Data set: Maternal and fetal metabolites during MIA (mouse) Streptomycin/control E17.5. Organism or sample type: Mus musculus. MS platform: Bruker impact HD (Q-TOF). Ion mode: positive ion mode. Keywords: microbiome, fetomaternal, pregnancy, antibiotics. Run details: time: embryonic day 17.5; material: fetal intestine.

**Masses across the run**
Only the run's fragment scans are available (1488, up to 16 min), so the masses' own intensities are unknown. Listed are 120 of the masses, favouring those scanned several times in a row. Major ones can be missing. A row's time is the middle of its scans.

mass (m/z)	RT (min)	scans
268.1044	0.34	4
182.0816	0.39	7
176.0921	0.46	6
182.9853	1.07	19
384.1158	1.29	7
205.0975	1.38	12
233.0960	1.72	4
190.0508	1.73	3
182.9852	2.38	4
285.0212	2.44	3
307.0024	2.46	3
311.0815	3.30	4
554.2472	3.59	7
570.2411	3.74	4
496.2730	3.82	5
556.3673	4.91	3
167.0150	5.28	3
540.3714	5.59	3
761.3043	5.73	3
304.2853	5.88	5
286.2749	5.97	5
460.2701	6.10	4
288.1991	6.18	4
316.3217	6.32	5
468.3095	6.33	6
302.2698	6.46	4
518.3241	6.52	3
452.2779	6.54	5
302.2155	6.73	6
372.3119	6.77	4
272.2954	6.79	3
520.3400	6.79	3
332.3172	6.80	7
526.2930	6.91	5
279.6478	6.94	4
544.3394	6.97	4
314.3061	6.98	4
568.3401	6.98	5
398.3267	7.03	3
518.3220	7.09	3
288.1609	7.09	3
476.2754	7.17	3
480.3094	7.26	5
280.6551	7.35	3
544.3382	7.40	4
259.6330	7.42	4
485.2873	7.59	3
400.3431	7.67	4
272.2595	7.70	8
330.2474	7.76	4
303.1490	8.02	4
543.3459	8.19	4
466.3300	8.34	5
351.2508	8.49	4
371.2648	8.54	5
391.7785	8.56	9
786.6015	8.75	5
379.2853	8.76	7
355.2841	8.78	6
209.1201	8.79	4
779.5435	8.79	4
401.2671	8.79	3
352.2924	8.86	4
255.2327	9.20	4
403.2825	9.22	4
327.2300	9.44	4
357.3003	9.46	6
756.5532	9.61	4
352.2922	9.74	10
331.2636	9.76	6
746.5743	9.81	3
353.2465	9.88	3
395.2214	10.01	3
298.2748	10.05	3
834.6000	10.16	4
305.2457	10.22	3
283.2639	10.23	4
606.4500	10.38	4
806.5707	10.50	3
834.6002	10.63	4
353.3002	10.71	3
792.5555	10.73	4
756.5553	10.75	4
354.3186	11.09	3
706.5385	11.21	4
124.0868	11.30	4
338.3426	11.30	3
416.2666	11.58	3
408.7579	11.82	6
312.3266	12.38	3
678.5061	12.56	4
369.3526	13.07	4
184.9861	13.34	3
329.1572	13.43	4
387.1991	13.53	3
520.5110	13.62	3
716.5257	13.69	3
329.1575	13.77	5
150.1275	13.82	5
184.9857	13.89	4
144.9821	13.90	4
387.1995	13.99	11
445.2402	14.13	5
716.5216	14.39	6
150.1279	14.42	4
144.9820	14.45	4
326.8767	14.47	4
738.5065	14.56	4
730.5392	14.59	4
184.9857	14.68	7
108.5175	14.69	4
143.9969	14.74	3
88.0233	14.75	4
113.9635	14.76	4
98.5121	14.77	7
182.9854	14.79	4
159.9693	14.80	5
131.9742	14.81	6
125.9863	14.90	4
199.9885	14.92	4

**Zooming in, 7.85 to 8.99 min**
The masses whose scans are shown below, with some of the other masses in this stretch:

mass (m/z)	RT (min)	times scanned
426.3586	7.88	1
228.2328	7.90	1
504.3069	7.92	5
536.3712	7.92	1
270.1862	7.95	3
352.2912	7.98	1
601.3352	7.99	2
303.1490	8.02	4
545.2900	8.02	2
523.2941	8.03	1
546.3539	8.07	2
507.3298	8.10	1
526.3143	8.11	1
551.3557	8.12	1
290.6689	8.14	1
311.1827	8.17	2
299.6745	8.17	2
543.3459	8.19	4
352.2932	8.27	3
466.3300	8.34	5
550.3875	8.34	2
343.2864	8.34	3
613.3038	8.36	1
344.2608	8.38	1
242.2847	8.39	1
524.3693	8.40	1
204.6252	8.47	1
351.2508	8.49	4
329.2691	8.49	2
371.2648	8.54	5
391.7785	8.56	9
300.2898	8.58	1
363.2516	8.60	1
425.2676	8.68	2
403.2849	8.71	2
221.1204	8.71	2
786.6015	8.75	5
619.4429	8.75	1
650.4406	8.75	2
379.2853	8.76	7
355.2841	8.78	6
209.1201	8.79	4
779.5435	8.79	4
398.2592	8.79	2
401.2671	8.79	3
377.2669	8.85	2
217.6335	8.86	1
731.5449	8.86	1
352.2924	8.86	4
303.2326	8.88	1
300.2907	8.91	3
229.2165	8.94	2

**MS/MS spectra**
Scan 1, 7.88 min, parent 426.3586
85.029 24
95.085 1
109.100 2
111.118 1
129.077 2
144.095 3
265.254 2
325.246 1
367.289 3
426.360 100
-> The ion is C25H48NO4+. Estimated probability 0.99. Likely class: Fatty Acyls.
Peak formulas, by exact mass:
426.360 = precursor
111.118 = C8H15+
95.085 = C7H11+
85.029 = C4H5O2+

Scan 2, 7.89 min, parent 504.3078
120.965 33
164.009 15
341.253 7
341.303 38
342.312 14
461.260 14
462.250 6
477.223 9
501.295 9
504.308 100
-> Ion formula probably C23H48NNaO7P+. This scan alone may not settle the call.

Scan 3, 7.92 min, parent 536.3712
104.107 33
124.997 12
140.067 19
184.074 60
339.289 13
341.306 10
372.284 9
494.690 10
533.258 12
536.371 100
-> Fragments are those of a lysophosphatidylcholine. Mass fits LPC 19:1, C27H54NO7P, as [M+H]+.
Peak formulas, by exact mass:
536.371 = precursor
341.306 = C21H41O3+ (loss of C6H14NO4P)
339.289 = C21H39O3+ (loss of C6H16NO4P)
184.074 = C5H15NO4P+
104.107 = C5H14NO+

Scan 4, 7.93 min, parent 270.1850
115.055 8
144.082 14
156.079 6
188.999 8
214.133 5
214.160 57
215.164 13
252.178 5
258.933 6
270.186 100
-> The ion is C18H24NO+. Estimated probability 0.91.
Peak formulas, by exact mass:
270.186 = precursor
214.160 = C15H20N+ (loss of C3H4O)
115.055 = C9H7+ (loss of C9H17NO)

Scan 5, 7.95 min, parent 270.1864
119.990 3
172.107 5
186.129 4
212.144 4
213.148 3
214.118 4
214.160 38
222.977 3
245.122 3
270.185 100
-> Ion C18H24NO+, likely [M+H]+ of C18H23NO; structure open. This scan alone may not settle the call. Estimated probability 0.82.
Peak formulas, by exact mass:
270.185 = precursor
214.160 = C15H20N+ (loss of C3H4O)
212.144 = C15H18N+ (loss of C3H6O)

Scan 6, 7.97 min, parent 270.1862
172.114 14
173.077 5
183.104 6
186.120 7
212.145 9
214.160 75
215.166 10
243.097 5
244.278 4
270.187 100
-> Ion C18H24NO+, likely [M+H]+ of C18H23NO; structure open. This scan alone may not settle the call. Estimated probability 0.83.
Peak formulas, by exact mass:
270.187 = precursor
214.160 = C15H20N+ (loss of C3H4O)

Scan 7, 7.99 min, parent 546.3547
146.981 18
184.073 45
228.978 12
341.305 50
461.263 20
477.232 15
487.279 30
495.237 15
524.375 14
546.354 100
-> The ion is C26H54NNaO7P+.

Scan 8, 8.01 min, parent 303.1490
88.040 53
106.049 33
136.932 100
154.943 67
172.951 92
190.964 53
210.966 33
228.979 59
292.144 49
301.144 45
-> By mass alone: 106.049 C3H8NO3+, 88.040 C3H6NO2+.

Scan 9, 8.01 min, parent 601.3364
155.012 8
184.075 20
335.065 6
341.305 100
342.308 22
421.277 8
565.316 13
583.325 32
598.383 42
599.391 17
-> Probably LPI 18:0, C27H53O12P, as [M+H]+. This scan alone may not settle the call. Estimated probability 0.71.
Peak formulas, by exact mass:
583.325 = C27H52O11P+ (loss of H2O)
341.305 = C21H41O3+

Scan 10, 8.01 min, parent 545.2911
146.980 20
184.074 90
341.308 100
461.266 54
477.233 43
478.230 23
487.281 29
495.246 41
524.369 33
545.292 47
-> No confident match or formula.

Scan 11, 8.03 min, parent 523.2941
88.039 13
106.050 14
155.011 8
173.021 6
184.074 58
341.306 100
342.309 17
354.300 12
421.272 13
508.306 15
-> By mass alone: 106.050 C3H8NO3+, 88.039 C3H6NO2+.

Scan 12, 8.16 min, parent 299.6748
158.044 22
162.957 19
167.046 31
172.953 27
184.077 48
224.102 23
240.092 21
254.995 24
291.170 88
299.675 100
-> Not annotated.

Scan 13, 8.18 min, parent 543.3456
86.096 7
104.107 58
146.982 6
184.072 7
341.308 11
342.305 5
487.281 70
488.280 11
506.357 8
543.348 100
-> Mass differences fit C4H8 to 487.281. By mass alone: 104.107 C5H14NO+, 86.096 C5H12N+.

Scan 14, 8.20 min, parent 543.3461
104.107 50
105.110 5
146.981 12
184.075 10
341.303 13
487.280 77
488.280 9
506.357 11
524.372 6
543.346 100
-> By mass alone: 104.107 C5H14NO+.

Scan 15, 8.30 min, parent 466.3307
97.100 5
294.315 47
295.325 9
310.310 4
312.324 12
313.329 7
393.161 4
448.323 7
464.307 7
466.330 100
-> A weak lead: LPE O-18:1, C23H48NO6P, [M+H]+. Estimated probability 0.56.
Peak formulas, by exact mass:
466.330 = precursor
310.310 = C20H40NO+ (loss of C3H9O5P)
294.315 = C20H40N+ (loss of C3H9O6P)
97.100 = C7H13+

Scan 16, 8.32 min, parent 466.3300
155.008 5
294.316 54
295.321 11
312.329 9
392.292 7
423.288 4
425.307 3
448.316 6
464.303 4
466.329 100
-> A weak lead: LPE O-18:1, C23H48NO6P, [M+H]+. This scan alone may not settle the call. Estimated probability 0.69.
Peak formulas, by exact mass:
466.329 = precursor
423.288 = C21H44O6P+ (loss of C2H5N)
392.292 = C20H43NO4P+ (loss of C3H6O2)
294.316 = C20H40N+ (loss of C3H9O6P)

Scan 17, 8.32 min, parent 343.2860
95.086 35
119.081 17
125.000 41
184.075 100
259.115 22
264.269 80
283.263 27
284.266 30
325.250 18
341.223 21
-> Mass differences fit C2H4O2 to 283.263. By mass alone: 119.081 C4H11N2O2+.

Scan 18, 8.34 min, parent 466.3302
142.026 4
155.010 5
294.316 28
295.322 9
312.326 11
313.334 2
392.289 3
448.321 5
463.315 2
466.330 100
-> Ion C23H49NO6P+, likely [M+H]+ of C23H48NO6P; structure open. Estimated probability 0.93. Likely class: Glycerophospholipids.
Peak formulas, by exact mass:
466.330 = precursor
312.326 = C20H42NO+ (loss of C3H7O5P)
294.316 = C20H40N+ (loss of C3H9O6P)
155.010 = C3H8O5P+
142.026 = C2H9NO4P+
Candidates for C23H48NO6P [M+H]+, with the chance of each:
CCCCCCCCC=CCCCCCCCCNCCOP(=O)(O)OCC(O)CO (in silico), p=0.09
something else, p=0.91

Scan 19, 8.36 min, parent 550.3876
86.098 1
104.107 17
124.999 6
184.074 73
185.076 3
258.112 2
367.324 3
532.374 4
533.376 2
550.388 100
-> LPC 20:1, C28H56NO7P, [M+H]+; lysophosphatidylcholine by its class-specific fragments.
Peak formulas, by exact mass:
550.388 = precursor
532.374 = C28H55NO6P+ (loss of H2O)
184.074 = C5H15NO4P+
124.999 = C2H6O4P+
104.107 = C5H14NO+

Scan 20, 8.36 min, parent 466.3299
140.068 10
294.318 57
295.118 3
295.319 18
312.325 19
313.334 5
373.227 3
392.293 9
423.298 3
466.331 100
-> The ion is C23H49NO6P+. This scan alone may not settle the call.

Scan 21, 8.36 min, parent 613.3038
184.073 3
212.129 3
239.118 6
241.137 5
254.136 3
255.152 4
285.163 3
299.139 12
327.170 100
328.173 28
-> Ion formula probably C35H41N4O6+. Estimated probability 0.83. Likely class: Tetrapyrroles and derivatives.
Peak formulas, by exact mass:
327.170 = C19H23N2O3+
299.139 = C17H19N2O3+
239.118 = C15H15N2O+

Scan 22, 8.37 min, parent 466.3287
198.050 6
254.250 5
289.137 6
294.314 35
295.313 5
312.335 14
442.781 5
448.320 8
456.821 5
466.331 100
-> The ion is C23H49NO6P+. This scan alone may not settle the call.

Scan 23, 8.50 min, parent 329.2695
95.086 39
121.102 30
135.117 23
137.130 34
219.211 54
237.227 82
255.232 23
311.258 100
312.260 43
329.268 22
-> A weak lead: MG 16:1, C19H36O4, [M+H]+.

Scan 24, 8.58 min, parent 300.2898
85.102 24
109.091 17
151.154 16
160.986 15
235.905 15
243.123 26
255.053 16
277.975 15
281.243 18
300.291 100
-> The ion is C18H38NO2+. Much of the strong signal is not assigned to this ion.

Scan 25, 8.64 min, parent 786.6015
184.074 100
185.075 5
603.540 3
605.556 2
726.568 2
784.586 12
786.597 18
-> Level 3: PC 36:2 | C44H84NO8P | [M+H]+.
Peak formulas, by exact mass:
786.597 = precursor
184.074 = C5H15NO4P+

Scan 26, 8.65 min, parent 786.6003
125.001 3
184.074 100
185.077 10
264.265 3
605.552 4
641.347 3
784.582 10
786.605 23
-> PC 36:2, C44H84NO8P, [M+H]+; phosphatidylcholine by its class-specific fragments. Only the total of carbons and double bonds is known.
Peak formulas, by exact mass:
786.605 = precursor
184.074 = C5H15NO4P+

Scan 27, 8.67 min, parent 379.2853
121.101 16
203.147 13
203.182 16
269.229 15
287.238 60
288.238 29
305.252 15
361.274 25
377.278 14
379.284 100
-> A weak lead: MG 20:4, C23H38O4, [M+H]+.

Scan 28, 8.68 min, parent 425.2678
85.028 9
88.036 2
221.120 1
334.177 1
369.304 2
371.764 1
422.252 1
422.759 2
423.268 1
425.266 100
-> Ion formula probably C25H38NaO4+. This ion alone may not settle the call.

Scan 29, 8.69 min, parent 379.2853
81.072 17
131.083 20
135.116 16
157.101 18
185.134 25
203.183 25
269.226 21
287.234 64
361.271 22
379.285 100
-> Ion formula probably C23H39O4+.

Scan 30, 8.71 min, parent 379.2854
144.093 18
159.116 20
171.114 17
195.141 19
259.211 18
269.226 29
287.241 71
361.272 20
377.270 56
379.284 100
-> Ion formula probably C23H39O4+. Much of the strong signal is not assigned to this ion.

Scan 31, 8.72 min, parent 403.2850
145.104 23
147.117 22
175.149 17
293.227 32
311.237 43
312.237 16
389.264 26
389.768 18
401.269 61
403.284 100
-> The ion is C25H39O4+.

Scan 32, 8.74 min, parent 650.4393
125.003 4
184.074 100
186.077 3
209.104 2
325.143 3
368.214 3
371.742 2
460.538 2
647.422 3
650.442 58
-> The ion is C33H65NO9P+. Estimated probability 1.00. Likely class: Glycerophospholipids.
Peak formulas, by exact mass:
650.442 = precursor
184.074 = C5H15NO4P+

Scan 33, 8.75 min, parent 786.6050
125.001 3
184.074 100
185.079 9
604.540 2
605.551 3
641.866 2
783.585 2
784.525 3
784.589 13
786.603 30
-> PC 36:2, C44H84NO8P, [M+H]+; phosphatidylcholine by its class-specific fragments.
Peak formulas, by exact mass:
786.603 = precursor
184.074 = C5H15NO4P+

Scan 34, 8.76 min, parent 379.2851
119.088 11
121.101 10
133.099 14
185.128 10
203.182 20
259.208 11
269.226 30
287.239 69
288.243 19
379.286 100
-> The ion is C23H39O4+. This scan alone may not settle the call.

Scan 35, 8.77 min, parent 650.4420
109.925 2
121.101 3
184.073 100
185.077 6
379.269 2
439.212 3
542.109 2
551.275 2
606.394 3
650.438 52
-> A weak lead: PC 25:1;O, C33H64NO9P, [M+H]+. This scan alone may not settle the call. Estimated probability 0.50.
Peak formulas, by exact mass:
650.438 = precursor
184.073 = C5H15NO4P+

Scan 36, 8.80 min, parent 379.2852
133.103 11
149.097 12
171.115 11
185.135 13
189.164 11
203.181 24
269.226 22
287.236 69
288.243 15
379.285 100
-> Ion C23H39O4+, likely [M+H]+ of C23H38O4; structure open. Estimated probability 0.97.
Peak formulas, by exact mass:
379.285 = precursor
287.236 = C20H31O+ (loss of C3H8O3)
269.226 = C20H29+
189.164 = C14H21+ (loss of C9H18O4)
149.097 = C10H13O+

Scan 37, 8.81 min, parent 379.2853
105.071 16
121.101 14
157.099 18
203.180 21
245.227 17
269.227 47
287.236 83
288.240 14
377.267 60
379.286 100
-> Ion C23H39O4+, likely [M+H]+ of C23H38O4; structure open. Estimated probability 0.95.
Peak formulas, by exact mass:
379.286 = precursor
287.236 = C20H31O+ (loss of C3H8O3)
269.227 = C20H29+
245.227 = C18H29+ (loss of C5H10O4)
203.180 = C15H23+ (loss of C8H16O4)
121.101 = C9H13+

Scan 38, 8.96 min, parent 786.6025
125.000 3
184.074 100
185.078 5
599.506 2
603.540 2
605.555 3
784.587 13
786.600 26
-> PC 36:2, C44H84NO8P, [M+H]+; phosphatidylcholine by its class-specific fragments. Sum composition; the individual chains are not resolved.
Peak formulas, by exact mass:
786.600 = precursor
184.074 = C5H15NO4P+

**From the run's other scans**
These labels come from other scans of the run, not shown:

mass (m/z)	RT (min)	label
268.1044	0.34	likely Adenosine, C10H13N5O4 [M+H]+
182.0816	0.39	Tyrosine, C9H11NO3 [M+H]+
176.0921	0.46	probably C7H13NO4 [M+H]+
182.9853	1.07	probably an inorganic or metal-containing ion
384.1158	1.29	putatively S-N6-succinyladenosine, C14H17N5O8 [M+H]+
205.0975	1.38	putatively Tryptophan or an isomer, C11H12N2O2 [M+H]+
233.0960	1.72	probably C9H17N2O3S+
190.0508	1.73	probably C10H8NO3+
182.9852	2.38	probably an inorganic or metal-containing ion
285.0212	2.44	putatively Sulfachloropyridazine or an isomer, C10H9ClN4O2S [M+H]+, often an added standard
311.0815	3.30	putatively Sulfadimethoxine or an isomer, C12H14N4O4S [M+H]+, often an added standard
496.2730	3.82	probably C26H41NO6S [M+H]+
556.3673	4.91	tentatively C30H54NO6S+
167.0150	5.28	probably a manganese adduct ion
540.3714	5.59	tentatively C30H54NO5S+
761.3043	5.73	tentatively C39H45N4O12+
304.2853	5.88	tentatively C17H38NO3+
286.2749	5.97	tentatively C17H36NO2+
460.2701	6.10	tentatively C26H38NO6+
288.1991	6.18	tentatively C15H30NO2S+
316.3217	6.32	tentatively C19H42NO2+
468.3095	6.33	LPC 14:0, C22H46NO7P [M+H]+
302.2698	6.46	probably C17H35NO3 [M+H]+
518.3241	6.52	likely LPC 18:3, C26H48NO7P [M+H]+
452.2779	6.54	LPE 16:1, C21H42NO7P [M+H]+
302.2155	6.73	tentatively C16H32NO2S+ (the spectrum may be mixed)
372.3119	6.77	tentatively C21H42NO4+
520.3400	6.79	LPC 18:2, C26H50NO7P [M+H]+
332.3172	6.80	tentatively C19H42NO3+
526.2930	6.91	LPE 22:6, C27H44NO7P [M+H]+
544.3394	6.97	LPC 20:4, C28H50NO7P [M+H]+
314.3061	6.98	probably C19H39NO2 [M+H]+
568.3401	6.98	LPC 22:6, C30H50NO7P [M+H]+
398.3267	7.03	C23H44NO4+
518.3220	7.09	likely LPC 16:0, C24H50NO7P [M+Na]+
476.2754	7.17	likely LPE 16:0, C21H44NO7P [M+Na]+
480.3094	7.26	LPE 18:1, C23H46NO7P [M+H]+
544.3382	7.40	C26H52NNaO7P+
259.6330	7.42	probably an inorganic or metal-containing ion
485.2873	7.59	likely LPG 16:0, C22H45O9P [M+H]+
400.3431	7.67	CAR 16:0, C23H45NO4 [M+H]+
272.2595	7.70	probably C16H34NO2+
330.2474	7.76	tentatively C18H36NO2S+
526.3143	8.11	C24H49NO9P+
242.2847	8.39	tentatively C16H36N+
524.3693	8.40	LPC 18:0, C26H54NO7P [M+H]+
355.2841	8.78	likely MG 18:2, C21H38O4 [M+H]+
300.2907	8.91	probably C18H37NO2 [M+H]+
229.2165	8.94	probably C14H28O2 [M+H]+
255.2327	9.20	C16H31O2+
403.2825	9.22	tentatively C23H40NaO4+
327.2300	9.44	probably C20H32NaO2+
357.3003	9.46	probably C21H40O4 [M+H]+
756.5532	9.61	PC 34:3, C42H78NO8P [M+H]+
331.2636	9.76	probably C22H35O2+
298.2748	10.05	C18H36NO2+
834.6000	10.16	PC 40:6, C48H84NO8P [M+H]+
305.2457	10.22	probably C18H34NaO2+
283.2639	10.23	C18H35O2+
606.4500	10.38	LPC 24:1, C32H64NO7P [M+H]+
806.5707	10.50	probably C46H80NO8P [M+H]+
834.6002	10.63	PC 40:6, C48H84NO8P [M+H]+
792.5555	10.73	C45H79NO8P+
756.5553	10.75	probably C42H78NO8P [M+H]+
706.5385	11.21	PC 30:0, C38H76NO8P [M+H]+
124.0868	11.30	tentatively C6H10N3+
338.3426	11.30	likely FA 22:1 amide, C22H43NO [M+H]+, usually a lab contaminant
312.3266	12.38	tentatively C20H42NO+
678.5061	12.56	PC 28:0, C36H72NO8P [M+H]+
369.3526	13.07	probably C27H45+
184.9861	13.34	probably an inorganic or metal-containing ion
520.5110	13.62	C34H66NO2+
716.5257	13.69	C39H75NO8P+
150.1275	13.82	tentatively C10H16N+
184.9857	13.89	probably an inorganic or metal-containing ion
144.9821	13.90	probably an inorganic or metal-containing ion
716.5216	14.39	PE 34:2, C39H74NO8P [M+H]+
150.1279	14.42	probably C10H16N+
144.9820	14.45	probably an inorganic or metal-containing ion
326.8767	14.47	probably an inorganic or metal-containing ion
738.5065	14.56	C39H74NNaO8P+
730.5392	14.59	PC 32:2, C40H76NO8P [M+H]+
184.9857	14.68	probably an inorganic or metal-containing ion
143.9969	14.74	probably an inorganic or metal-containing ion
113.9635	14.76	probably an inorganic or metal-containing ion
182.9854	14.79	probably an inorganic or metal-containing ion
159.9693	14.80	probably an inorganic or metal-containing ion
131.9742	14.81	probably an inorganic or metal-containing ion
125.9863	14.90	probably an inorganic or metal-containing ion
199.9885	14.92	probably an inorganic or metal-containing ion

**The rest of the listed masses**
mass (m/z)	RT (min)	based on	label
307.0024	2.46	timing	probably [M+Na]+ of the molecule that gives 285.0212 (putatively Sulfachloropyridazine or an isomer), often an added standard
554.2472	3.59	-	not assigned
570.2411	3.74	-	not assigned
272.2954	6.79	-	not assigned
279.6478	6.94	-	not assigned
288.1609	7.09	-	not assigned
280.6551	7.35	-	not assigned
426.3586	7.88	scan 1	C25H48NO4+
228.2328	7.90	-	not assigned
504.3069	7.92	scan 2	tentatively C23H48NNaO7P+
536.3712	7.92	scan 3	LPC 19:1, C27H54NO7P [M+H]+
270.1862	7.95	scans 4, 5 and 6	probably C18H23NO [M+H]+
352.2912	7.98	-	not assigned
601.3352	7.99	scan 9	likely LPI 18:0, C27H53O12P [M+H]+
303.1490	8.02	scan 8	not assigned
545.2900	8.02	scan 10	not assigned
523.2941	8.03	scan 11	not assigned
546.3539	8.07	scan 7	probably C26H54NNaO7P+
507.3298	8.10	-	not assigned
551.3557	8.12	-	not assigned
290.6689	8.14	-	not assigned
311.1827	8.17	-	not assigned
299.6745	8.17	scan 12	not assigned
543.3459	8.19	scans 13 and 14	not assigned
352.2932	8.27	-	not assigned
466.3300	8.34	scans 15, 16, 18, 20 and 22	tentatively LPE O-18:1, C23H48NO6P [M+H]+
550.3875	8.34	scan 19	LPC 20:1, C28H56NO7P [M+H]+
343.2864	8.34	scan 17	not assigned
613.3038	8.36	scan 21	tentatively C35H41N4O6+
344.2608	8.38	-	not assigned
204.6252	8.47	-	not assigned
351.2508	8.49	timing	probably [M+Na]+ of the molecule that gives 329.2691 (tentatively MG 16:1)
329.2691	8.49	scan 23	tentatively MG 16:1, C19H36O4 [M+H]+
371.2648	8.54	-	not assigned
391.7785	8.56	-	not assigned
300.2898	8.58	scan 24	probably C18H38NO2+ (the spectrum may be mixed)
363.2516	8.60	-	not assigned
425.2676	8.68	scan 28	tentatively C25H38NaO4+
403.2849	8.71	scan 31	probably C25H39O4+
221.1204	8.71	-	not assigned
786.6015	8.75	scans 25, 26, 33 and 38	PC 36:2, C44H84NO8P [M+H]+
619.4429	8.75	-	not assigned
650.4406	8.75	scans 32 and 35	tentatively PC 25:1;O, C33H64NO9P [M+H]+
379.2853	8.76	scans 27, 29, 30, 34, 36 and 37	tentatively MG 20:4, C23H38O4 [M+H]+
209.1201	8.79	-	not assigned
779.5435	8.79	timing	probably [2M+Na]+ of the molecule that gives 379.2853 (tentatively MG 20:4)
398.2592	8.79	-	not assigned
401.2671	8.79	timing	probably [M+Na]+ of the molecule that gives 379.2853 (tentatively MG 20:4)
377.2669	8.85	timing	probably [M+Na]+ of the molecule that gives 355.2841 (likely MG 18:2)
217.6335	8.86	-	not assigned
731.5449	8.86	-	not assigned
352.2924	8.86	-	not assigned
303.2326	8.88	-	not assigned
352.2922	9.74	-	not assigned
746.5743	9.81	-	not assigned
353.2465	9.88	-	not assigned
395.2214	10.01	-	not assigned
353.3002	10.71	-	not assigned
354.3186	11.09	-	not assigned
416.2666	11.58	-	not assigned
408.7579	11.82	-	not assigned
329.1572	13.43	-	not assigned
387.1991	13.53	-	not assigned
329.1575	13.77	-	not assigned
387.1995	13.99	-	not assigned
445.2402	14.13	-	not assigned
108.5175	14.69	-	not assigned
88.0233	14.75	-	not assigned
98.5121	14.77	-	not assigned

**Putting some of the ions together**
- At 2.44 min, 2 masses probably come from one molecule, putatively Sulfachloropyridazine or an isomer (C10H9ClN4O2S), often an added standard: 285.0212 [M+H]+ and 307.0024 [M+Na]+.
- At 8.49 min, 2 masses probably come from one molecule, tentatively MG 16:1 (C19H36O4): 329.2691 [M+H]+ and 351.2508 [M+Na]+.
- At 8.76 min, 3 masses probably come from one molecule, tentatively MG 20:4 (C23H38O4): 379.2853 [M+H]+, 401.2671 [M+Na]+ and 779.5435 [2M+Na]+.
- At 8.78 min, 2 masses probably come from one molecule, likely MG 18:2 (C21H38O4): 355.2841 [M+H]+ and 377.2669 [M+Na]+.